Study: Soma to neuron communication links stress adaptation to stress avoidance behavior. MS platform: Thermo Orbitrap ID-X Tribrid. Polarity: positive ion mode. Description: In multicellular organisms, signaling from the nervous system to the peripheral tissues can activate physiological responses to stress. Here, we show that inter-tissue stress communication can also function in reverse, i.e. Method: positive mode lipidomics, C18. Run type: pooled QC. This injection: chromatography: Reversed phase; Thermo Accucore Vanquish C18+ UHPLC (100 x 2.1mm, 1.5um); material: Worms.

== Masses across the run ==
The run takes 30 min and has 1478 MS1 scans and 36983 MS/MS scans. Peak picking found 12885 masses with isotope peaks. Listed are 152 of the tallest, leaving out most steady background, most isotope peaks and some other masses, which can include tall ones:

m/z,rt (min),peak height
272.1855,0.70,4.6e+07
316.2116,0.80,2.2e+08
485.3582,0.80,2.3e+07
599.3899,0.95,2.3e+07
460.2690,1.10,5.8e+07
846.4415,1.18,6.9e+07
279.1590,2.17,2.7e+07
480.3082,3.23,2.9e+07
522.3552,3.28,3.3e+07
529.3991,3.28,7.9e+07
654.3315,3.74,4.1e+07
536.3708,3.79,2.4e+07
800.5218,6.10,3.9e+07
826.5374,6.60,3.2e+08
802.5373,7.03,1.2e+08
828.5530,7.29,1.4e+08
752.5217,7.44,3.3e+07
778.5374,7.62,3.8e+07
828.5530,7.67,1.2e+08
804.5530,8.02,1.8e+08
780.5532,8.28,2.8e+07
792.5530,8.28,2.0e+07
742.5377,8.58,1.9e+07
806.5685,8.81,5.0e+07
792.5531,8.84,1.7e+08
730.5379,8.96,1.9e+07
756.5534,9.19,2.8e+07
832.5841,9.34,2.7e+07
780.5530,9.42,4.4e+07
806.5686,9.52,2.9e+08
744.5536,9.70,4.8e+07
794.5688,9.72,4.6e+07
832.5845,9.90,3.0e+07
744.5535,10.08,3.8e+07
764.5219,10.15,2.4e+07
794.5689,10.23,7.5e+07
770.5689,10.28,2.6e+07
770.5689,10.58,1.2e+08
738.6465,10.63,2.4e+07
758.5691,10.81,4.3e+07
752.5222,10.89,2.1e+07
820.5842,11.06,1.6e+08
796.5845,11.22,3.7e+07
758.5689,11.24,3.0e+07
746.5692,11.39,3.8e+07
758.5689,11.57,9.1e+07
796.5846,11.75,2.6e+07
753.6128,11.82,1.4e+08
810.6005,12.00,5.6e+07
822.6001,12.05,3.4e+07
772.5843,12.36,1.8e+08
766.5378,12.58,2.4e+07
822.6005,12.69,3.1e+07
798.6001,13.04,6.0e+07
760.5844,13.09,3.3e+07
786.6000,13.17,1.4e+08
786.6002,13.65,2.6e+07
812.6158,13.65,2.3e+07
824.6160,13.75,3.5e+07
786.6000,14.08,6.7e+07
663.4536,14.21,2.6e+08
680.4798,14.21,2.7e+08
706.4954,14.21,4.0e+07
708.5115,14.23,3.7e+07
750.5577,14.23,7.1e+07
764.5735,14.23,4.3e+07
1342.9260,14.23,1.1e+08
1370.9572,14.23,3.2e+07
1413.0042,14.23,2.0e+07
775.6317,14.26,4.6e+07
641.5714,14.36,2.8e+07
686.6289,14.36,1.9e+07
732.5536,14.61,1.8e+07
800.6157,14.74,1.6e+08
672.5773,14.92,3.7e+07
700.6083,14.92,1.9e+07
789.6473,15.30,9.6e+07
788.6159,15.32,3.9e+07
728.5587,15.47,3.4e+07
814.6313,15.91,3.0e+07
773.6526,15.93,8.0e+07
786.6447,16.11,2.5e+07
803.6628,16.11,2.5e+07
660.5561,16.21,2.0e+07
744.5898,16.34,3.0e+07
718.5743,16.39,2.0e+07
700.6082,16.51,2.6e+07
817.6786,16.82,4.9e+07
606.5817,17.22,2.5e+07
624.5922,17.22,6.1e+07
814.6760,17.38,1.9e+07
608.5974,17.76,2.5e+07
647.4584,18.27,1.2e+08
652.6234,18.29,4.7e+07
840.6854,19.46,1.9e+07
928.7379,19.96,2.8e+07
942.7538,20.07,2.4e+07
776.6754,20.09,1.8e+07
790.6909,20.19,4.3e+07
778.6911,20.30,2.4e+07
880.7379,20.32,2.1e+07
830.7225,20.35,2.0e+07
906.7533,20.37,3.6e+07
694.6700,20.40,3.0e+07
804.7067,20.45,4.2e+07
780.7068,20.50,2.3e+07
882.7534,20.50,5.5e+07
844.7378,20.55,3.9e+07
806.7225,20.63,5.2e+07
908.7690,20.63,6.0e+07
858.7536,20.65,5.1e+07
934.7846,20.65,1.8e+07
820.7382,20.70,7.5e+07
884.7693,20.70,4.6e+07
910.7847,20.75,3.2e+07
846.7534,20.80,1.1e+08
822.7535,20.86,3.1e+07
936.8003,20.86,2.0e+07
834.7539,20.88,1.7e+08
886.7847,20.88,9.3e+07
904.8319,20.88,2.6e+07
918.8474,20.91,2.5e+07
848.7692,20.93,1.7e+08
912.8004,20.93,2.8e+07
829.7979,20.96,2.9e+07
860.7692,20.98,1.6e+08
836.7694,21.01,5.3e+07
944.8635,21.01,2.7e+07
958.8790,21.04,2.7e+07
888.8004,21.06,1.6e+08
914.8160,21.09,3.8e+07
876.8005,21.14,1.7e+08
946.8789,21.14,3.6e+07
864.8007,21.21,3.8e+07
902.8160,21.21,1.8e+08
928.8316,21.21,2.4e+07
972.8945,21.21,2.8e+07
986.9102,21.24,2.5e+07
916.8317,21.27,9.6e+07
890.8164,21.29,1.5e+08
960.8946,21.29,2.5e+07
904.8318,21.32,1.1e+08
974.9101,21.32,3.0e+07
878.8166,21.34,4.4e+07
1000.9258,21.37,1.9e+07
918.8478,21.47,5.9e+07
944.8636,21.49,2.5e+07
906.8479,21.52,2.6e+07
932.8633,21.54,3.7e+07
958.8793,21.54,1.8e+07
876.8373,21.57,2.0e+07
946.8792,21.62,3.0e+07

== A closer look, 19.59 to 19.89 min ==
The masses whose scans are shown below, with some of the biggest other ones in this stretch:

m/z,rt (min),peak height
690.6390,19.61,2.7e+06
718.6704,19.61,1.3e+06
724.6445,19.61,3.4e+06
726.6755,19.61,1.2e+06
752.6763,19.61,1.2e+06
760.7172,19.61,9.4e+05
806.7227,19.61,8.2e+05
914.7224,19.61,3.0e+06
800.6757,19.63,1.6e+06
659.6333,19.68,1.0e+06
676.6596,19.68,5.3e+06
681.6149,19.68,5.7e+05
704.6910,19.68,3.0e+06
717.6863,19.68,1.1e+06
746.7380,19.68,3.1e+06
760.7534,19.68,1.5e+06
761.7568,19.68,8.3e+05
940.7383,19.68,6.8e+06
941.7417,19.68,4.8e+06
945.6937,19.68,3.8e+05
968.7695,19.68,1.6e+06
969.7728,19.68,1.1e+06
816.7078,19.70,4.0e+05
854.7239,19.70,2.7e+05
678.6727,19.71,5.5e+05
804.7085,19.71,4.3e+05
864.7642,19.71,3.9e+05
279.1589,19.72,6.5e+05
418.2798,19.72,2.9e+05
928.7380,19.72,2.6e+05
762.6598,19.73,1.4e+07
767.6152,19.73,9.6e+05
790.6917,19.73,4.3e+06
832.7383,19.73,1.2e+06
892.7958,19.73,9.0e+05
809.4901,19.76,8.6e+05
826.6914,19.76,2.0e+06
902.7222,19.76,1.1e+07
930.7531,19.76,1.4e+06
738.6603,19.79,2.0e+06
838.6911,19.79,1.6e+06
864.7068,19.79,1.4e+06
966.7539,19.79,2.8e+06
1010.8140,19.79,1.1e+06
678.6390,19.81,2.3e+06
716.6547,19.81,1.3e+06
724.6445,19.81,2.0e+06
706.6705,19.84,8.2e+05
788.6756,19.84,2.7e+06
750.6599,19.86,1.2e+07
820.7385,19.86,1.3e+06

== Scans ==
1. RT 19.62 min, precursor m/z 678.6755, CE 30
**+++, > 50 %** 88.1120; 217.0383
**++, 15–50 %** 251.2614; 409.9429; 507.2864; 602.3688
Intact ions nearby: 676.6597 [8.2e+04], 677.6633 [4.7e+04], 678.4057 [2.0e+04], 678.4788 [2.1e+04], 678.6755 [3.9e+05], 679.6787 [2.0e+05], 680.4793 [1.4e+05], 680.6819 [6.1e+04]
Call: Tentative composition C44H88NO3+. A better scan would help confirm this. Much of the strong signal is not assigned to this ion.

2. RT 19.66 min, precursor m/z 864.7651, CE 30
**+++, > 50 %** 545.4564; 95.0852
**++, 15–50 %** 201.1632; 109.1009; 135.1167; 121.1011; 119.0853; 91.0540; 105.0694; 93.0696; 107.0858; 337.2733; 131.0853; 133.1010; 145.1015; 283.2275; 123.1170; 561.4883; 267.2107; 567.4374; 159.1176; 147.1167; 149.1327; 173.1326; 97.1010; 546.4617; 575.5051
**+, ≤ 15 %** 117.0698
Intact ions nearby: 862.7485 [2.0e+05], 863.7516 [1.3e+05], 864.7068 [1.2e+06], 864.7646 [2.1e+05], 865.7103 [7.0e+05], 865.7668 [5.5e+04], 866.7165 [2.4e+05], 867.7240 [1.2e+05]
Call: Small ions: 173.1326 C13H17+, 147.1167 C11H15+, 135.1167 C10H15+, 133.1010 C10H13+, 131.0853 C10H11+, 123.1170 C9H15+, 121.1011 C9H13+, 119.0853 C9H11+, 117.0698 C9H9+, 109.1009 C8H13+, 105.0694 C8H9+, 97.1010 C7H13+, 95.0852 C7H11+, 93.0696 C7H9+, 91.0540 C7H7+. Possible markers: 91.0540 (benzyl or tropylium). The spectrum may be mixed.

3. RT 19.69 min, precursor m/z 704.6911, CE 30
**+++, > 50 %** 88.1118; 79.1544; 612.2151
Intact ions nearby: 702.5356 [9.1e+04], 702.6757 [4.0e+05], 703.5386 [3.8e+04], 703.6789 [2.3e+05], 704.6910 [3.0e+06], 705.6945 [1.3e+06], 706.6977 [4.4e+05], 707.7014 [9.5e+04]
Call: Tentative composition C46H90NO3+. A better scan would help confirm this. Much of the strong signal is not assigned to this ion.

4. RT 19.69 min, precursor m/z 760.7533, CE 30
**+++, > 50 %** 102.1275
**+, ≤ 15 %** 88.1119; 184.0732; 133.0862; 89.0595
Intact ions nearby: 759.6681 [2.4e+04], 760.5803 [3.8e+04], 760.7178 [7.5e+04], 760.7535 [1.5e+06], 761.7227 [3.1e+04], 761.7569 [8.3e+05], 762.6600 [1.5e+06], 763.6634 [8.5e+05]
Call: Small ions: 102.1275 C6H16N+, 88.1119 C5H14N+.

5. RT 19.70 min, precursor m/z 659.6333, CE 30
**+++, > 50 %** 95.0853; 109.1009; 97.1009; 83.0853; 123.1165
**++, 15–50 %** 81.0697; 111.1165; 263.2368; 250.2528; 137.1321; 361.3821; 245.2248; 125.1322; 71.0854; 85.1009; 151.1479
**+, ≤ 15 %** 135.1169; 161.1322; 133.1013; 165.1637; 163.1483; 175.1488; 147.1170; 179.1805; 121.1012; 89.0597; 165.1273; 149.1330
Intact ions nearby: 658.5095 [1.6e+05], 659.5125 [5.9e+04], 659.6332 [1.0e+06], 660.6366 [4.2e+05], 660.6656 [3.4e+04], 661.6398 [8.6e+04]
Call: Tentative composition C44H83O3+. Another ion of the same compound would help confirm this.
Annotated peaks: 361.3821 = C26H49+ | 263.2368 = C18H31O+ | 165.1637 = C12H21+ | 165.1273 = C11H17O+ | 163.1483 = C12H19+ | 161.1322 = C12H17+ | 151.1479 = C11H19+ | 149.1330 = C11H17+ | 147.1170 = C11H15+ | 137.1321 = C10H17+ | 135.1169 = C10H15+ | 133.1013 = C10H13+ | 125.1322 = C9H17+ | 123.1165 = C9H15+ | 121.1012 = C9H13+ | 111.1165 = C8H15+ | 109.1009 = C8H13+ | 97.1009 = C7H13+ | 95.0853 = C7H11+ | 85.1009 = C6H13+ | 83.0853 = C6H11+ | 81.0697 = C6H9+ | 71.0854 = C5H11+

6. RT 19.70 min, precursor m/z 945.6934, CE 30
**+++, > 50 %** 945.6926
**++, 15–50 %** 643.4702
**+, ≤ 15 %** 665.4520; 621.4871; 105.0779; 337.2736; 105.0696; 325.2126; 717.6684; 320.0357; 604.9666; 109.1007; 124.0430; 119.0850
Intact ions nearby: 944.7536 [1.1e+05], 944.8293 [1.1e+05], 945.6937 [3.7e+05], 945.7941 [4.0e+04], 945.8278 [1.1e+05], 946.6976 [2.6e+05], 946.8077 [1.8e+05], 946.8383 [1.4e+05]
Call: Tentative composition C61H94NaO6+.
Annotated peaks: 945.6926 = C61H94NaO6+ precursor | 665.4520 = C43H62NaO4+ | 621.4871 = C41H65O4+ | 337.2736 = C21H37O3+ | 325.2126 = C20H30NaO2+ | 119.0850 = C9H11+ | 109.1007 = C8H13+ | 105.0696 = C8H9+

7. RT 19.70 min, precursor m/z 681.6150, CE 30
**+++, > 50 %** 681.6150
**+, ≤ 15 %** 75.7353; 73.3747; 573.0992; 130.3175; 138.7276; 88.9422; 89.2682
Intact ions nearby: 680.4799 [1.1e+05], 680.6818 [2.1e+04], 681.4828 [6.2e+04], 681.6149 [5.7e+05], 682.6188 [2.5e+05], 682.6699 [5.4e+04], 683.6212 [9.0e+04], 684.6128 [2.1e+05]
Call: Appears at about the same time as scan 5, and the two masses fit one molecule, C44H82O3, as [M+H]+ there and [M+Na]+ here. The ion is then C44H82NaO3+.

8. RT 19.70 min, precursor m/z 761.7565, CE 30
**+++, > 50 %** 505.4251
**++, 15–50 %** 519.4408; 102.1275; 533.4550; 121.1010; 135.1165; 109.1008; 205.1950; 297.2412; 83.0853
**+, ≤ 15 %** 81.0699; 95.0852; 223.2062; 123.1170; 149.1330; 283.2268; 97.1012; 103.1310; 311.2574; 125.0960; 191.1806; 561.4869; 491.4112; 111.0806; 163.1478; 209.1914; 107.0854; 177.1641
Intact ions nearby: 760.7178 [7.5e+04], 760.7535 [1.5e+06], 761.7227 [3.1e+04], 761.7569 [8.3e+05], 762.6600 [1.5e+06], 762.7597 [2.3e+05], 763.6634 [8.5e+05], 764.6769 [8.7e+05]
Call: Small ions: 163.1478 C12H19+, 135.1165 C10H15+, 125.0960 C8H13O+, 123.1170 C9H15+, 121.1010 C9H13+, 111.0806 C7H11O+, 109.1008 C8H13+, 102.1275 C6H16N+, 97.1012 C7H13+, 95.0852 C7H11+, 83.0853 C6H11+, 81.0699 C6H9+.

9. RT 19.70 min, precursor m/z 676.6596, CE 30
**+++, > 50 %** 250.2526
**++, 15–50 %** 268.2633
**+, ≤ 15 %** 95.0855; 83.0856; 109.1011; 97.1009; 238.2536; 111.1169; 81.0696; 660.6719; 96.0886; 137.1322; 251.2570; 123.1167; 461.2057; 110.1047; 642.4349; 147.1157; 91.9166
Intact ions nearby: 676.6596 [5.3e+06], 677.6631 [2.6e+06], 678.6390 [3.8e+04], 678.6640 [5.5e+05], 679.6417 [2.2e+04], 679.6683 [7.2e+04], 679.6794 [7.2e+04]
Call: Appears at about the same time as scan 5, and the two masses fit one molecule, C44H82O3, as [M+H]+ there and [M+NH4]+ here. That would make the ion C44H86NO3+.
Annotated peaks: 268.2633 = C17H34NO+ | 250.2526 = C17H32N+ | 111.1169 = C8H15+ | 109.1011 = C8H13+ | 97.1009 = C7H13+ | 95.0855 = C7H11+ | 83.0856 = C6H11+ | 81.0696 = C6H9+

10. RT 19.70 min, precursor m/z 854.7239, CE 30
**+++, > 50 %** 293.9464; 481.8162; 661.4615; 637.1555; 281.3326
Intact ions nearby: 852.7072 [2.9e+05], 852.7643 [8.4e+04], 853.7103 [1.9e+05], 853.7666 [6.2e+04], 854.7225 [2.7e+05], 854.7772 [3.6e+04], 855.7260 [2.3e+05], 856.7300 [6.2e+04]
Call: Tentative composition C54H96NO6+. A better scan would help confirm this. Much of the strong signal is not assigned to this ion.

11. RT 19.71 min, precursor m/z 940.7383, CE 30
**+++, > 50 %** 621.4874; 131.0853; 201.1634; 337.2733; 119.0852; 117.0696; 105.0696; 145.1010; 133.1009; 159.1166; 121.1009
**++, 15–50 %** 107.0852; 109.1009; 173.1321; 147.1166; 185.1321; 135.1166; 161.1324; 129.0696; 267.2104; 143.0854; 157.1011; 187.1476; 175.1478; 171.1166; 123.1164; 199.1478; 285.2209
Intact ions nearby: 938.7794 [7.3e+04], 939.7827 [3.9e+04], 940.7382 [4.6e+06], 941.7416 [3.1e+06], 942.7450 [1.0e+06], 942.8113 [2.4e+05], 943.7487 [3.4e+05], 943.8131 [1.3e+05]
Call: [M+NH4]+ of TG 58:12, C61H94O6 (rule-based lipid annotation). Only the total of carbons and double bonds is known.
Annotated peaks: 621.4874 = C41H65O4+ | 337.2733 = C21H37O3+ | 285.2209 = C20H29O+ | 267.2104 = C20H27+ | 201.1634 = C15H21+ | 199.1478 = C15H19+ | 187.1476 = C14H19+ | 185.1321 = C14H17+ | 175.1478 = C13H19+ | 173.1321 = C13H17+ | 171.1166 = C13H15+ | 161.1324 = C12H17+ | 159.1166 = C12H15+ | 157.1011 = C12H13+ | 147.1166 = C11H15+ | 145.1010 = C11H13+ | 143.0854 = C11H11+ | 135.1166 = C10H15+ | 133.1009 = C10H13+ | 131.0853 = C10H11+ | 129.0696 = C10H9+ | 123.1164 = C9H15+ | 121.1009 = C9H13+ | 119.0852 = C9H11+ | 117.0696 = C9H9+ | 109.1009 = C8H13+ | 107.0852 = C8H11+ | 105.0696 = C8H9+

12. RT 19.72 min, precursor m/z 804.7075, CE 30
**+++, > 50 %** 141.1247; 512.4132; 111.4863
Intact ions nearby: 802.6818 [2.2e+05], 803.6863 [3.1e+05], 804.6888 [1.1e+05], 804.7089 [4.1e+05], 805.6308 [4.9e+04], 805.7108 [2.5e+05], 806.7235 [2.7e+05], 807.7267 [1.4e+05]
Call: Tentative composition C50H94NO6+. A better scan would help confirm this. Much of the strong signal is not assigned to this ion.

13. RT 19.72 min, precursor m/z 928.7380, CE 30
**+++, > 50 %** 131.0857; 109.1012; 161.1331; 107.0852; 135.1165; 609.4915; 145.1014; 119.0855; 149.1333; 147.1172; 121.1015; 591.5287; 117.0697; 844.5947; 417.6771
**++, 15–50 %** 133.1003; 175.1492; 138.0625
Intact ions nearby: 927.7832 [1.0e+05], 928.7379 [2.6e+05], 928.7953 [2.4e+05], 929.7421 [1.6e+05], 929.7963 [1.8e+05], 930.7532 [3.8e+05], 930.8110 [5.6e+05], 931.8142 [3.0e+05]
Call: Tentative composition C60H98NO6+.
Annotated peaks: 161.1331 = C12H17+ | 147.1172 = C11H15+ | 145.1014 = C11H13+ | 135.1165 = C10H15+ | 133.1003 = C10H13+ | 131.0857 = C10H11+ | 121.1015 = C9H13+ | 119.0855 = C9H11+ | 117.0697 = C9H9+ | 109.1012 = C8H13+ | 107.0852 = C8H11+

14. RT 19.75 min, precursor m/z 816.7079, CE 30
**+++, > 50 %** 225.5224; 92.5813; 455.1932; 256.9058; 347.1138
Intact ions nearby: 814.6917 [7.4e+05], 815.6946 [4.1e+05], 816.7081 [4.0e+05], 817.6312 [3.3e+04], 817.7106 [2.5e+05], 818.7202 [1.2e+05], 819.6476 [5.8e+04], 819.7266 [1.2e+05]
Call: Tentative composition C51H94NO6+. A better scan would help confirm this. Much of the strong signal is not assigned to this ion.

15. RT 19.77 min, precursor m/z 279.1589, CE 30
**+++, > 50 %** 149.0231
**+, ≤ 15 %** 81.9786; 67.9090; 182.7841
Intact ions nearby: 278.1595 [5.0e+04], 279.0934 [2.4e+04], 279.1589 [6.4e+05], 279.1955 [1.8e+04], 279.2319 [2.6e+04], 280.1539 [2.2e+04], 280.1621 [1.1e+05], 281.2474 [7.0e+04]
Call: The ion is C16H23O4+. Class: Benzene and substituted derivatives.
Candidates for C16H22O4 [M+H]+, with the chance of each: 26% Dibutyl phthalate, CCCCOC(=O)c1ccccc1C(=O)OCCCC | 5% Diisobutyl phthalate, CC(C)COC(=O)c1ccccc1C(=O)OCC(C)C | 4% Octyl hydrogen phthalate, CCCCCCCCOC(=O)c1ccccc1C(=O)O | 65% something else
Annotated peaks: 149.0231 = C8H5O3+

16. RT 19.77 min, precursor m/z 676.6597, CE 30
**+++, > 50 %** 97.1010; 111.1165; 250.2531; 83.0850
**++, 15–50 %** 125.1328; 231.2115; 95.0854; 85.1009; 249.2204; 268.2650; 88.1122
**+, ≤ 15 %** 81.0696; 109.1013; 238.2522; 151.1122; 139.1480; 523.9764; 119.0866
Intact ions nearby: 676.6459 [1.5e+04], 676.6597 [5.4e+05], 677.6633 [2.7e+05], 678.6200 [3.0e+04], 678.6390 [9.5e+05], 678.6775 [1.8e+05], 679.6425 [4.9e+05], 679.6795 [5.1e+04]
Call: Elutes with scan 5, and together they fit one molecule, C44H82O3, as [M+H]+ there and [M+NH4]+ here. So this ion is probably C44H86NO3+.
Annotated peaks: 250.2531 = C17H32N+ | 249.2204 = C17H29O+ | 238.2522 = C16H32N+ | 151.1122 = C10H15O+ | 139.1480 = C10H19+ | 125.1328 = C9H17+ | 111.1165 = C8H15+ | 109.1013 = C8H13+ | 97.1010 = C7H13+ | 95.0854 = C7H11+ | 88.1122 = C5H14N+ | 85.1009 = C6H13+ | 83.0850 = C6H11+ | 81.0696 = C6H9+

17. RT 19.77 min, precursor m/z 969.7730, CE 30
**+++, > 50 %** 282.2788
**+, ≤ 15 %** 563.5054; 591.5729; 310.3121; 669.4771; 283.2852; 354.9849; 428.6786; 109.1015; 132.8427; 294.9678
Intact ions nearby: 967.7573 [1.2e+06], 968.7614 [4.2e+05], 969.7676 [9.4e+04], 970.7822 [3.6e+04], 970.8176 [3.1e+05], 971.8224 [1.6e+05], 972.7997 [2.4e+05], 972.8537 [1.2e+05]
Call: Tentative composition C63H102NO6+. What was isolated is the M+1 isotope of that ion.

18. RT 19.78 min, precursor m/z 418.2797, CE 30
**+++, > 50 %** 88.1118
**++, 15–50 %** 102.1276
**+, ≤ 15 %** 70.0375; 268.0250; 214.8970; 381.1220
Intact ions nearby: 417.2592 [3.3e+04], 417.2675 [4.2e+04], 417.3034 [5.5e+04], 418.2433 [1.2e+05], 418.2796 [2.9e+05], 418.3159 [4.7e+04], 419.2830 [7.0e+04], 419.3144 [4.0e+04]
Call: Tentative composition C21H40NO7+. A better scan would help confirm this.
Annotated peaks: 102.1276 = C6H16N+ | 88.1118 = C5H14N+

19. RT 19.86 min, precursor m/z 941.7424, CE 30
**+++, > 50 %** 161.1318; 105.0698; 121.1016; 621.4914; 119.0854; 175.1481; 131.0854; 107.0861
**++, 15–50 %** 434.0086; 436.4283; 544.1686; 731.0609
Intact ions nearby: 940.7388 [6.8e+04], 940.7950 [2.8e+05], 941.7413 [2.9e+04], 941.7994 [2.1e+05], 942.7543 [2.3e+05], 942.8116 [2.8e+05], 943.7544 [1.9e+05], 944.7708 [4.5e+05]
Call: Tentative composition C61H98NO6+. The spectrum may be mixed.

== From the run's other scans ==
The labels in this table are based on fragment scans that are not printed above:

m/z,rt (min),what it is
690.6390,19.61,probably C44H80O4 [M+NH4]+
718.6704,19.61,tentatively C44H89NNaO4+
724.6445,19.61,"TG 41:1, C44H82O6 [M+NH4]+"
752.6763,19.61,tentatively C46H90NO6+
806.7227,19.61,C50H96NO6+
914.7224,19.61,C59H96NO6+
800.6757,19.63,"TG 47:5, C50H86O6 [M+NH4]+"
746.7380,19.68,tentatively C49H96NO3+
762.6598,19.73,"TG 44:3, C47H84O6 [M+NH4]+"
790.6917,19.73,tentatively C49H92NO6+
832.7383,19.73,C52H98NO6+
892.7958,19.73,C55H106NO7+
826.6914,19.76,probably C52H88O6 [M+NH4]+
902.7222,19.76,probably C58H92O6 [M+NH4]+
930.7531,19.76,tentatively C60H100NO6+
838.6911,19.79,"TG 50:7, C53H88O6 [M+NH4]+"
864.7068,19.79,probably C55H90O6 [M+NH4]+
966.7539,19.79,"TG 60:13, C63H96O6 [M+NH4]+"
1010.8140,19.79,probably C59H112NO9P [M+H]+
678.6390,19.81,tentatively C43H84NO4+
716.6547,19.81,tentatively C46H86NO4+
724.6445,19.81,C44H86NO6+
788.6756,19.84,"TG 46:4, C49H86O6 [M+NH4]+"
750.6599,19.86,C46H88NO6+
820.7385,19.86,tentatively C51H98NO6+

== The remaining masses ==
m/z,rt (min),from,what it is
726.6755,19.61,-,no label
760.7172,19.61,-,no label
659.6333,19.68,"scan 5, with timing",probably [M+H]+ of the molecule that gives 676.6596 (C44H82O3)
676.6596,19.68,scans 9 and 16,"C44H86NO3+, which with 659.6333 and 681.6149 fits [M+NH4]+ of C44H82O3"
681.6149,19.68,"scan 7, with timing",probably [M+Na]+ of the molecule that gives 676.6596 (C44H82O3)
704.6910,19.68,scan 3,tentatively C46H90NO3+ (the spectrum may be mixed)
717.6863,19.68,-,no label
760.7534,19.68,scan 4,no label
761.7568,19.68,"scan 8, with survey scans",probably an isotope peak of 760.7534
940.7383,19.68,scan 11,"TG 58:12, C61H94O6 [M+NH4]+"
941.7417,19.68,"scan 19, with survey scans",probably an isotope peak of 940.7383
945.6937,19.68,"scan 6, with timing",probably [M+Na]+ of the molecule that gives 940.7383 (TG 58:12)
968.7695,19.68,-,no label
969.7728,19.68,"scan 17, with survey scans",probably an isotope peak of 968.7695
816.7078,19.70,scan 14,tentatively C51H94NO6+ (the spectrum may be mixed)
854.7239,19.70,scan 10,tentatively C54H96NO6+ (the spectrum may be mixed)
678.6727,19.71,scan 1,tentatively C44H88NO3+ (the spectrum may be mixed)
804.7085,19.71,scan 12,tentatively C50H94NO6+ (the spectrum may be mixed)
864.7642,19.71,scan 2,no label
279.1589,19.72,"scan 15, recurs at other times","C16H23O4+ (perhaps background, or a peak's tail)"
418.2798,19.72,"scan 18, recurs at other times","tentatively C21H40NO7+ (perhaps background, or a peak's tail)"
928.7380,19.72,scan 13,tentatively C60H98NO6+
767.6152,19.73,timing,probably [M+Na]+ of the molecule that gives 762.6598 (TG 44:3)
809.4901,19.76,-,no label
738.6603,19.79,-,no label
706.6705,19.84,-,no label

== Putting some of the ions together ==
- At 19.68 min, 2 masses probably come from one molecule, TG 58:12 (C61H94O6): 940.7383 [M+NH4]+ and 945.6937 [M+Na]+.
- At 19.68 min, 3 masses probably come from one molecule, C44H82O3: 676.6596 [M+NH4]+, 659.6333 [M+H]+ and 681.6149 [M+Na]+.
- At 19.73 min, 2 masses probably come from one molecule, TG 44:3 (C47H84O6): 762.6598 [M+NH4]+ and 767.6152 [M+Na]+.